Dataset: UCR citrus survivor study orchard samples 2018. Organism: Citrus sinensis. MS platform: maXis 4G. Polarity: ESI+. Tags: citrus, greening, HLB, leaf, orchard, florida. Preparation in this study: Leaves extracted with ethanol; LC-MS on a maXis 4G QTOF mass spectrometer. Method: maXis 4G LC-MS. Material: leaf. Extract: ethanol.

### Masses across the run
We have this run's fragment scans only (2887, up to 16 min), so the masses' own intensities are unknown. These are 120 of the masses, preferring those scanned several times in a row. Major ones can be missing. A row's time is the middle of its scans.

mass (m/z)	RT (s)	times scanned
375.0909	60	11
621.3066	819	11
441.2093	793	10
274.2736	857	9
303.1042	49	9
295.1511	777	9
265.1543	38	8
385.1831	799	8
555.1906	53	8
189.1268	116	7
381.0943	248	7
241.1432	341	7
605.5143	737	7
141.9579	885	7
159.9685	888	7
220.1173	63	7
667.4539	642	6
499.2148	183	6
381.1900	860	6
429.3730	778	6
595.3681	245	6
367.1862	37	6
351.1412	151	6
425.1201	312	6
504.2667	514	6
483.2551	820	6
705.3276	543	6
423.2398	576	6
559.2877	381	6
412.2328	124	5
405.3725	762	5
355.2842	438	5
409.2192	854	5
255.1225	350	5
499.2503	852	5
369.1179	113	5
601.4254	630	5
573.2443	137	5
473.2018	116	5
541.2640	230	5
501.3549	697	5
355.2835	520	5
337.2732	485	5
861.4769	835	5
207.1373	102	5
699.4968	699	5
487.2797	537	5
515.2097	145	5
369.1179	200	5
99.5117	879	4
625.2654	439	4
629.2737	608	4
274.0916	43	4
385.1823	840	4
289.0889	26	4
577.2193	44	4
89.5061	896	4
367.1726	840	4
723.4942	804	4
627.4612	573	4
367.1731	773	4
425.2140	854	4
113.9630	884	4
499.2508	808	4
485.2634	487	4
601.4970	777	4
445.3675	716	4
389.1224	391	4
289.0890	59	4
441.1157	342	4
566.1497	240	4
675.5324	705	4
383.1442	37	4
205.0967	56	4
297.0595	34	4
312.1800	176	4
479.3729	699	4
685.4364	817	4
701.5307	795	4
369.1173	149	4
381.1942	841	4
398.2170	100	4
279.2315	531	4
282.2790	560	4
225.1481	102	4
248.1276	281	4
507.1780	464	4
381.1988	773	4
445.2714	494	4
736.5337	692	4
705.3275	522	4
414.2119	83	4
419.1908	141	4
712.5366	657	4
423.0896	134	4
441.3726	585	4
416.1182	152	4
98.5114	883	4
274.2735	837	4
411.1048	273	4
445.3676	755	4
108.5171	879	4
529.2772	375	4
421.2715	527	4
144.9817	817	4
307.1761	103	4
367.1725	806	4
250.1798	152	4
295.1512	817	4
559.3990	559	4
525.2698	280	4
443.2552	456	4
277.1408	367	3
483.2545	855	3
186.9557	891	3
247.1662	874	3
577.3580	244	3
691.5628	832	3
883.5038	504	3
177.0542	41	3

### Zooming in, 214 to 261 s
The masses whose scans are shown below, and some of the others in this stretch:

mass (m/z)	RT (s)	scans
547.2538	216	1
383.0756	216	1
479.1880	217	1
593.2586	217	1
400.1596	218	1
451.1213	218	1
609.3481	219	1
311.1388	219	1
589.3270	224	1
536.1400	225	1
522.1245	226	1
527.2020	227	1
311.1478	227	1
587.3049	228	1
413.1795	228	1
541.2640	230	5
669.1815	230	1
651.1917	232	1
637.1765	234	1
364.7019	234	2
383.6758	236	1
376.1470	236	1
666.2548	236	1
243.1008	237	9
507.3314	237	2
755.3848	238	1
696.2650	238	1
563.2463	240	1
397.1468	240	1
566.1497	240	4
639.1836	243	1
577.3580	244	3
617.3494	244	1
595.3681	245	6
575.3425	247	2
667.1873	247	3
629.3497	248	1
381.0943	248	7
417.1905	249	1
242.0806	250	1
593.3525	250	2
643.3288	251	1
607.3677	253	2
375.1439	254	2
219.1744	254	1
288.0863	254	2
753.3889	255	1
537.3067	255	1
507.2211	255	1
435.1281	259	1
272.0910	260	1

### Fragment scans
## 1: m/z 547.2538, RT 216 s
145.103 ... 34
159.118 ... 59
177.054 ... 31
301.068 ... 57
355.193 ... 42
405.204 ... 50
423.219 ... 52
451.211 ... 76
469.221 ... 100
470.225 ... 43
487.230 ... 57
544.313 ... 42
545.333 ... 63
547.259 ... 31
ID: Precursor loses C2H4O2 to 487.230. Best ion formula, uncertain: C29H39O10+. Estimated probability 0.83.

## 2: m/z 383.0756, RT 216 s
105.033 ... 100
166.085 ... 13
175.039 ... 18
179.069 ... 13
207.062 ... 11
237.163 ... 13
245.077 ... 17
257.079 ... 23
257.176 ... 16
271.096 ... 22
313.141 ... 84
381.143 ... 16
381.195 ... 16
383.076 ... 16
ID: Best ion formula, uncertain: C20H15O8+.

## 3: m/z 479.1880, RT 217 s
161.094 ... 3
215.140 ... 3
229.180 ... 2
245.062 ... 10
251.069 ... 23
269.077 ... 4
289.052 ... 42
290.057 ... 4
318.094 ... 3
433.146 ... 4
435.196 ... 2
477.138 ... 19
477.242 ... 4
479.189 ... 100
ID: Precursor loses C2H6O to 433.146. Best ion formula, uncertain: C22H32NaO10+. This scan alone may not settle the call. Estimated probability 0.73.

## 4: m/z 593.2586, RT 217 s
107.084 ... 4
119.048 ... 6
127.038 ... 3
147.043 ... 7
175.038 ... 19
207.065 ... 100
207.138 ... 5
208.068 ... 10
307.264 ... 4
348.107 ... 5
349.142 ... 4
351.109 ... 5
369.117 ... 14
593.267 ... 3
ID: Best ion formula, uncertain: C30H41O12+. Estimated probability 0.84.

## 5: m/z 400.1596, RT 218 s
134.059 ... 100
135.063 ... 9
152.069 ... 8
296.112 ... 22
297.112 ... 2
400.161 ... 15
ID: Best ion formula, uncertain: C18H26NO9+. Estimated probability 0.58.
Chance of each structure for C18H25NO9 [M+H]+: 0.11 CNc1ccccc1C(=O)OCC1OC(OC(C)(C)C(=O)O)C(O)C(O)C1O (in silico) | 0.89 other

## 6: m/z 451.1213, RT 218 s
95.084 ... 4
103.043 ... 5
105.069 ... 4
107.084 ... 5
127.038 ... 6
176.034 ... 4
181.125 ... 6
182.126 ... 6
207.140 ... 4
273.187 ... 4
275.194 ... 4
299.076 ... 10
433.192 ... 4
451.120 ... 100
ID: Best ion formula, uncertain: C19H24NaO11+. This scan alone may not settle the call.

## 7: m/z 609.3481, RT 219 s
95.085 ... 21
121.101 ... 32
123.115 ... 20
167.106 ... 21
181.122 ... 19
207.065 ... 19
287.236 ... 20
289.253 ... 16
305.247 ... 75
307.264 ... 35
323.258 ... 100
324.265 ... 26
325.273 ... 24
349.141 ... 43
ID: Likely formula C29H52O13 ([M+H]+, ion C29H53O13+). Another ion of the same compound would help confirm this. Estimated probability 0.71.

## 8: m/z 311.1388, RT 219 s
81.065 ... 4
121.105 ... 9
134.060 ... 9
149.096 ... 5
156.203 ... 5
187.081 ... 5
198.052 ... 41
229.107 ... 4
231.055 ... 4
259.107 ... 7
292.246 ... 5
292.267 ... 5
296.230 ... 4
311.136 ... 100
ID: Best ion formula, uncertain: C18H19N2O3+.

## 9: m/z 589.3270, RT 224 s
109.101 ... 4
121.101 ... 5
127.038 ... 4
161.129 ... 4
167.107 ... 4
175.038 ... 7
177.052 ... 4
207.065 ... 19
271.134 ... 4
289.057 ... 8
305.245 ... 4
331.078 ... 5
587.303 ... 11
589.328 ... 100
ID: Low-mass fragments fit 121.101 C9H13+, 109.101 C8H13+. No confident formula. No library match.

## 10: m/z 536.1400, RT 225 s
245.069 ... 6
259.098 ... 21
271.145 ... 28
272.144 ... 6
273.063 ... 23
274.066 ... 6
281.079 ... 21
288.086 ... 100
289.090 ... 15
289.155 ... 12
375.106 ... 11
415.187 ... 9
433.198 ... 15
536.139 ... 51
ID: Likely formula C24H25NO13 ([M+H]+, ion C24H26NO13+). Estimated probability 0.76.

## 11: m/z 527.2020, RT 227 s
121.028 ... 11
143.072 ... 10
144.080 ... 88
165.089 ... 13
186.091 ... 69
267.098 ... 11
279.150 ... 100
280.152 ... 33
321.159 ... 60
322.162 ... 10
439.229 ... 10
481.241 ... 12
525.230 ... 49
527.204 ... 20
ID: Low-mass fragments fit 144.080 C10H10N+. No confident formula. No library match.

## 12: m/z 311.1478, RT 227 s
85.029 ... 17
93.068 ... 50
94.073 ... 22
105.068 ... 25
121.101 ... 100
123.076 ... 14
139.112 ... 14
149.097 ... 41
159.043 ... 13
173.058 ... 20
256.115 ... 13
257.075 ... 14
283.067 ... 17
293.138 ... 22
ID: Likely formula C16H22O6 ([M+H]+, ion C16H23O6+). Much of the strong signal is not assigned to this ion.

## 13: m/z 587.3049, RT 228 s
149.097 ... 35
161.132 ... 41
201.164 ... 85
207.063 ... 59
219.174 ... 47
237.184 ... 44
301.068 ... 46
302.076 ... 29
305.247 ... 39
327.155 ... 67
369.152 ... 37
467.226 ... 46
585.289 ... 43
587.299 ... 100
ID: Best ion formula, uncertain: C29H47O12+. Estimated probability 0.62.

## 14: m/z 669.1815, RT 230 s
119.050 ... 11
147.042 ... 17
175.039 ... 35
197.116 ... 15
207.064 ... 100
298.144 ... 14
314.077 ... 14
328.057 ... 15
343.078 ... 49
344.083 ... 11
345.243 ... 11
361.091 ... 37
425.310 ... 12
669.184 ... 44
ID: Likely formula C33H32O15 ([M+H]+, ion C33H33O15+). Estimated probability 0.79.
Chance of each structure for C33H32O15 [M+H]+: 0.04 COc1cc(C=CC(=O)OC2C(c3c(O)c(OC)c(O)c4c(=O)cc(-c5ccc(O)cc5)oc34)OC(CO)C(O)C2O)cc(OC)c1O (in silico) | 0.04 COc1cc(C=CC(=O)OCC2OC(c3c(O)c(OC)c(O)c4c(=O)cc(-c5ccc(O)cc5)oc34)C(O)C(O)C2O)cc(OC)c1O (in silico) | 0.03 COc1cc(-c2cc(=O)c3c(O)cc(O)c(C4OC(CO)C(O)C(O)C4OC(=O)C=Cc4cc(OC)c(O)c(OC)c4)c3o2)ccc1O (in silico) | 0.89 other

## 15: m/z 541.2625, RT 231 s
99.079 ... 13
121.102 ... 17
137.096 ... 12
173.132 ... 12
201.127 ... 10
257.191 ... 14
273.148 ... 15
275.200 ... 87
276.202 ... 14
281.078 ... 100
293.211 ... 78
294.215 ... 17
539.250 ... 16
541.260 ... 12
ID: Likely formula C27H40O11 ([M+H]+, ion C27H41O11+). This scan alone may not settle the call. Estimated probability 0.71.

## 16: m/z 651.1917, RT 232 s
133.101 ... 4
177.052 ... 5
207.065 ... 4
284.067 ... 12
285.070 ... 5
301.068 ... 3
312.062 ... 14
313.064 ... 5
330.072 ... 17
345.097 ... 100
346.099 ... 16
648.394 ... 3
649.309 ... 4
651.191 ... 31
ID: Likely formula C30H34O16 ([M+H]+, ion C30H35O16+). Estimated probability 0.73. Likely class: Flavonoids.

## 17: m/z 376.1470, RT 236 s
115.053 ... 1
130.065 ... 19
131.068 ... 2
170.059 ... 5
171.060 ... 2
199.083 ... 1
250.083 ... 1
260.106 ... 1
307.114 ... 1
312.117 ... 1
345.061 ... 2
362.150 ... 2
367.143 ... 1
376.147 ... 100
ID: Low-mass fragments fit 130.065 C9H8N+, 115.053 C9H7+. Commonly read as 130.065 (indole methylene), though other structures fit. No confident formula. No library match.

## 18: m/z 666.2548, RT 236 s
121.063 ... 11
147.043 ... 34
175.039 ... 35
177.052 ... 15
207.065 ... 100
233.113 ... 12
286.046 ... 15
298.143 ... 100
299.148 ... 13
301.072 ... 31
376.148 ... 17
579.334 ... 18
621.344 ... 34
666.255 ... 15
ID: No confident formula. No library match.

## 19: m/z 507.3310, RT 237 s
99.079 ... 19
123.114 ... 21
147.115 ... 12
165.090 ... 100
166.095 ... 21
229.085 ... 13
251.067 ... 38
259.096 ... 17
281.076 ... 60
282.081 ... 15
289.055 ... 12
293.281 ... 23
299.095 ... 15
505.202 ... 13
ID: Best ion formula, uncertain: C29H47O7+. This scan alone may not settle the call. Estimated probability 0.82.

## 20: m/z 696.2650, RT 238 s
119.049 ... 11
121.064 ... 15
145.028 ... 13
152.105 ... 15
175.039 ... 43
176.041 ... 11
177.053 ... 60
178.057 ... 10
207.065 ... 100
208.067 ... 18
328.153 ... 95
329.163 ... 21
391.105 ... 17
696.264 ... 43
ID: Likely formula C36H41NO13 ([M+H]+, ion C36H42NO13+). Estimated probability 0.83.

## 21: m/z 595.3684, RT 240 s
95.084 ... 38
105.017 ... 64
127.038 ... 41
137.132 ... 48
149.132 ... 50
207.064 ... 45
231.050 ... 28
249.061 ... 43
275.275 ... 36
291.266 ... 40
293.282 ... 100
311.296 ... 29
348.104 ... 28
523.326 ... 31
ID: Likely formula C29H54O12 ([M+H]+, ion C29H55O12+). This scan alone may not settle the call. Estimated probability 0.89.

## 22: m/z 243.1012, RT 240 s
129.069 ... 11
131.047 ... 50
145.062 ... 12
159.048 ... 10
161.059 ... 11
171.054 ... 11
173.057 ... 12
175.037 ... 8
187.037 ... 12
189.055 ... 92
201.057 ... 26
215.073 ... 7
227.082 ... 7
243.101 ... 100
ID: Precursor loses C4H8 to 187.037. Ion formula C15H15O3+; adduct and structure open. This scan alone may not settle the call. Estimated probability 0.98.
Chance of each structure: 0.11 Auraptenol, C=C(C)C(O)Cc1c(OC)ccc2ccc(=O)oc12 as [M+H-H2O]+ | 0.06 Meranzin, COc1ccc2ccc(=O)oc2c1CC(O)C(C)(C)O as [M+H-2H2O]+ | 0.03 8-(2,3-dihydroxypentyl)-7-methoxychromen-2-one, CCC(O)C(O)Cc1c(OC)ccc2ccc(=O)oc12 as [M+H-2H2O]+ | 0.03 Micromarin F, COc1ccc2ccc(=O)oc2c1CC=C(C)CO as [M+H-H2O]+ | 0.77 other

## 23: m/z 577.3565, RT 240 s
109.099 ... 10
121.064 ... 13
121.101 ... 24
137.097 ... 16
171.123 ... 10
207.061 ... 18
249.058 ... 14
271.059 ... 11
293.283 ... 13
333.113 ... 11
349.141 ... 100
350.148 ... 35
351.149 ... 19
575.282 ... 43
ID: Best ion formula, uncertain: C29H53O11+. Another ion of the same compound would help confirm this. Much of the strong signal is not assigned to this ion.

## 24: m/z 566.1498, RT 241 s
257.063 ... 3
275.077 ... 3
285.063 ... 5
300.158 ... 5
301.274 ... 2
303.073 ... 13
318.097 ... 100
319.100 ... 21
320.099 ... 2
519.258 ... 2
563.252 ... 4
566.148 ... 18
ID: Likely formula C25H27NO14 ([M+H]+, ion C25H28NO14+). Estimated probability 0.72.

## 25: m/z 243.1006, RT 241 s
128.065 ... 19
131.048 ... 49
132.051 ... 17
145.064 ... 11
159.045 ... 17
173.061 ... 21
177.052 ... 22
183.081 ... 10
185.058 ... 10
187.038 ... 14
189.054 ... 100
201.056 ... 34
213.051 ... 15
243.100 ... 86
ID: Precursor loses C4H8 to 187.038. Ion formula C15H15O3+; adduct and structure open. This scan alone may not settle the call. Estimated probability 0.98.
Chance of each structure: 0.11 Auraptenol, C=C(C)C(O)Cc1c(OC)ccc2ccc(=O)oc12 as [M+H-H2O]+ | 0.06 Meranzin, COc1ccc2ccc(=O)oc2c1CC(O)C(C)(C)O as [M+H-2H2O]+ | 0.03 8-(2,3-dihydroxypentyl)-7-methoxychromen-2-one, CCC(O)C(O)Cc1c(OC)ccc2ccc(=O)oc12 as [M+H-2H2O]+ | 0.03 Micromarin F, COc1ccc2ccc(=O)oc2c1CC=C(C)CO as [M+H-H2O]+ | 0.77 other

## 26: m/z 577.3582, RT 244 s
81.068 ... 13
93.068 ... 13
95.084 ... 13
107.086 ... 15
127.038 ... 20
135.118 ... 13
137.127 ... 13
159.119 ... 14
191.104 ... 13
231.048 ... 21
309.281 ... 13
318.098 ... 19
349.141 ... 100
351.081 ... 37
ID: Ion formula C29H53O11+; adduct and structure open. Another ion of the same compound would help confirm this. Much of the strong signal is not assigned to this ion.

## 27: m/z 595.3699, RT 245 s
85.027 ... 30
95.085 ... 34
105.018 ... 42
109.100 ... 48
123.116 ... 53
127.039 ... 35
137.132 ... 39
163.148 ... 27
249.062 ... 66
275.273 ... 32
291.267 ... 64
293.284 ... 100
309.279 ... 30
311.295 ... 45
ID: Likely formula C29H54O12 ([M+H]+, ion C29H55O12+). Estimated probability 0.95.

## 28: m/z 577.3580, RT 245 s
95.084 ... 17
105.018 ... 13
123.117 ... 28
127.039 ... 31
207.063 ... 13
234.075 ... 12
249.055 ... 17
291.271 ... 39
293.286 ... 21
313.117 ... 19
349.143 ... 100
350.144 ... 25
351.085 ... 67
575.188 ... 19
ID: Best ion formula, uncertain: C29H53O11+. Another ion of the same compound would help confirm this. Much of the strong signal is not assigned to this ion.

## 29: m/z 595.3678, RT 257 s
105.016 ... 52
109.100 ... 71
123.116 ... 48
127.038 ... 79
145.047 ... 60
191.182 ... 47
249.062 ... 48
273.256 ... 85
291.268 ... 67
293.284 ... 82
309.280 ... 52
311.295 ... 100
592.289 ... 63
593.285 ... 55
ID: Low-mass fragments fit 123.116 C9H15+, 109.100 C8H13+. No confident formula. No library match.

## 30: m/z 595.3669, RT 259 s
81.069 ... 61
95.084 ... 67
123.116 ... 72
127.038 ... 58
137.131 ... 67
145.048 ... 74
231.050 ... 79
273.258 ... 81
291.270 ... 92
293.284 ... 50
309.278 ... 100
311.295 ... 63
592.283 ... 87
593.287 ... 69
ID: Low-mass fragments fit 137.131 C10H17+, 123.116 C9H15+, 95.084 C7H11+, 81.069 C6H9+. No confident formula. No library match.

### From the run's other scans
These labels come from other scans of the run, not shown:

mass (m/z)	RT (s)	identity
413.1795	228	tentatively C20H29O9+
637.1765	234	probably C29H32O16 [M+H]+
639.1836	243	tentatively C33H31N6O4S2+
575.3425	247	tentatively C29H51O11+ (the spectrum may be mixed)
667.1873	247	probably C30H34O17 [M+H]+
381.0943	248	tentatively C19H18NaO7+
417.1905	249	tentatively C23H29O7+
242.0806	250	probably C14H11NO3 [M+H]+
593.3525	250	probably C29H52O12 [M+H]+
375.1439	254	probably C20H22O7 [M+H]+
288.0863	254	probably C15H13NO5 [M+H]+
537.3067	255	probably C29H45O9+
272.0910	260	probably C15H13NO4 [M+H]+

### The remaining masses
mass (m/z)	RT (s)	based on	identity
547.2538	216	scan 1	tentatively C29H39O10+
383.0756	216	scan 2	tentatively C20H15O8+
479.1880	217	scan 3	tentatively C22H32NaO10+
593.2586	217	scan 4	tentatively C30H41O12+
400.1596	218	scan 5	tentatively C18H26NO9+
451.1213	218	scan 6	tentatively C19H24NaO11+
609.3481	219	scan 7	probably C29H52O13 [M+H]+
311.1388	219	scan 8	tentatively C18H19N2O3+
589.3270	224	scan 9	unlabelled
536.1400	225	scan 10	probably C24H25NO13 [M+H]+
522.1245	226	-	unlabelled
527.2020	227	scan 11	unlabelled
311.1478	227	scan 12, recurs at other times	probably C16H22O6 [M+H]+ (the spectrum may be mixed) (perhaps background, or a peak's tail)
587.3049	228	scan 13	tentatively C29H47O12+
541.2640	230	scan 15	probably C27H40O11 [M+H]+
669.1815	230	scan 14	probably C33H32O15 [M+H]+
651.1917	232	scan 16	probably C30H34O16 [M+H]+
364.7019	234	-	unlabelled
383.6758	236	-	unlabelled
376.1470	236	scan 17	unlabelled
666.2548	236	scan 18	unlabelled
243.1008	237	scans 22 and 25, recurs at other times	probably C15H15O3+ (perhaps background, or a peak's tail)
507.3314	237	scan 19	tentatively C29H47O7+
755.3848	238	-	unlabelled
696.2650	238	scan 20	probably C36H41NO13 [M+H]+
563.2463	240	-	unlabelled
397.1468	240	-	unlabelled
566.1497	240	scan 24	probably C25H27NO14 [M+H]+
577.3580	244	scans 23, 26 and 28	tentatively C29H53O11+ (the spectrum may be mixed)
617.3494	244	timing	probably [M+Na]+ of the molecule that gives 595.3681 (C29H54O12)
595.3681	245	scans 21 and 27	probably C29H54O12 [M+H]+
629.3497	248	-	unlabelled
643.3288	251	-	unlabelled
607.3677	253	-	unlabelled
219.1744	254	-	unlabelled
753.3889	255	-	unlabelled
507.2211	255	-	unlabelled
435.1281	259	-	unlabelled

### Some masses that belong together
- At 245 s, 2 masses probably come from one molecule, C29H54O12: 595.3681 [M+H]+ and 617.3494 [M+Na]+.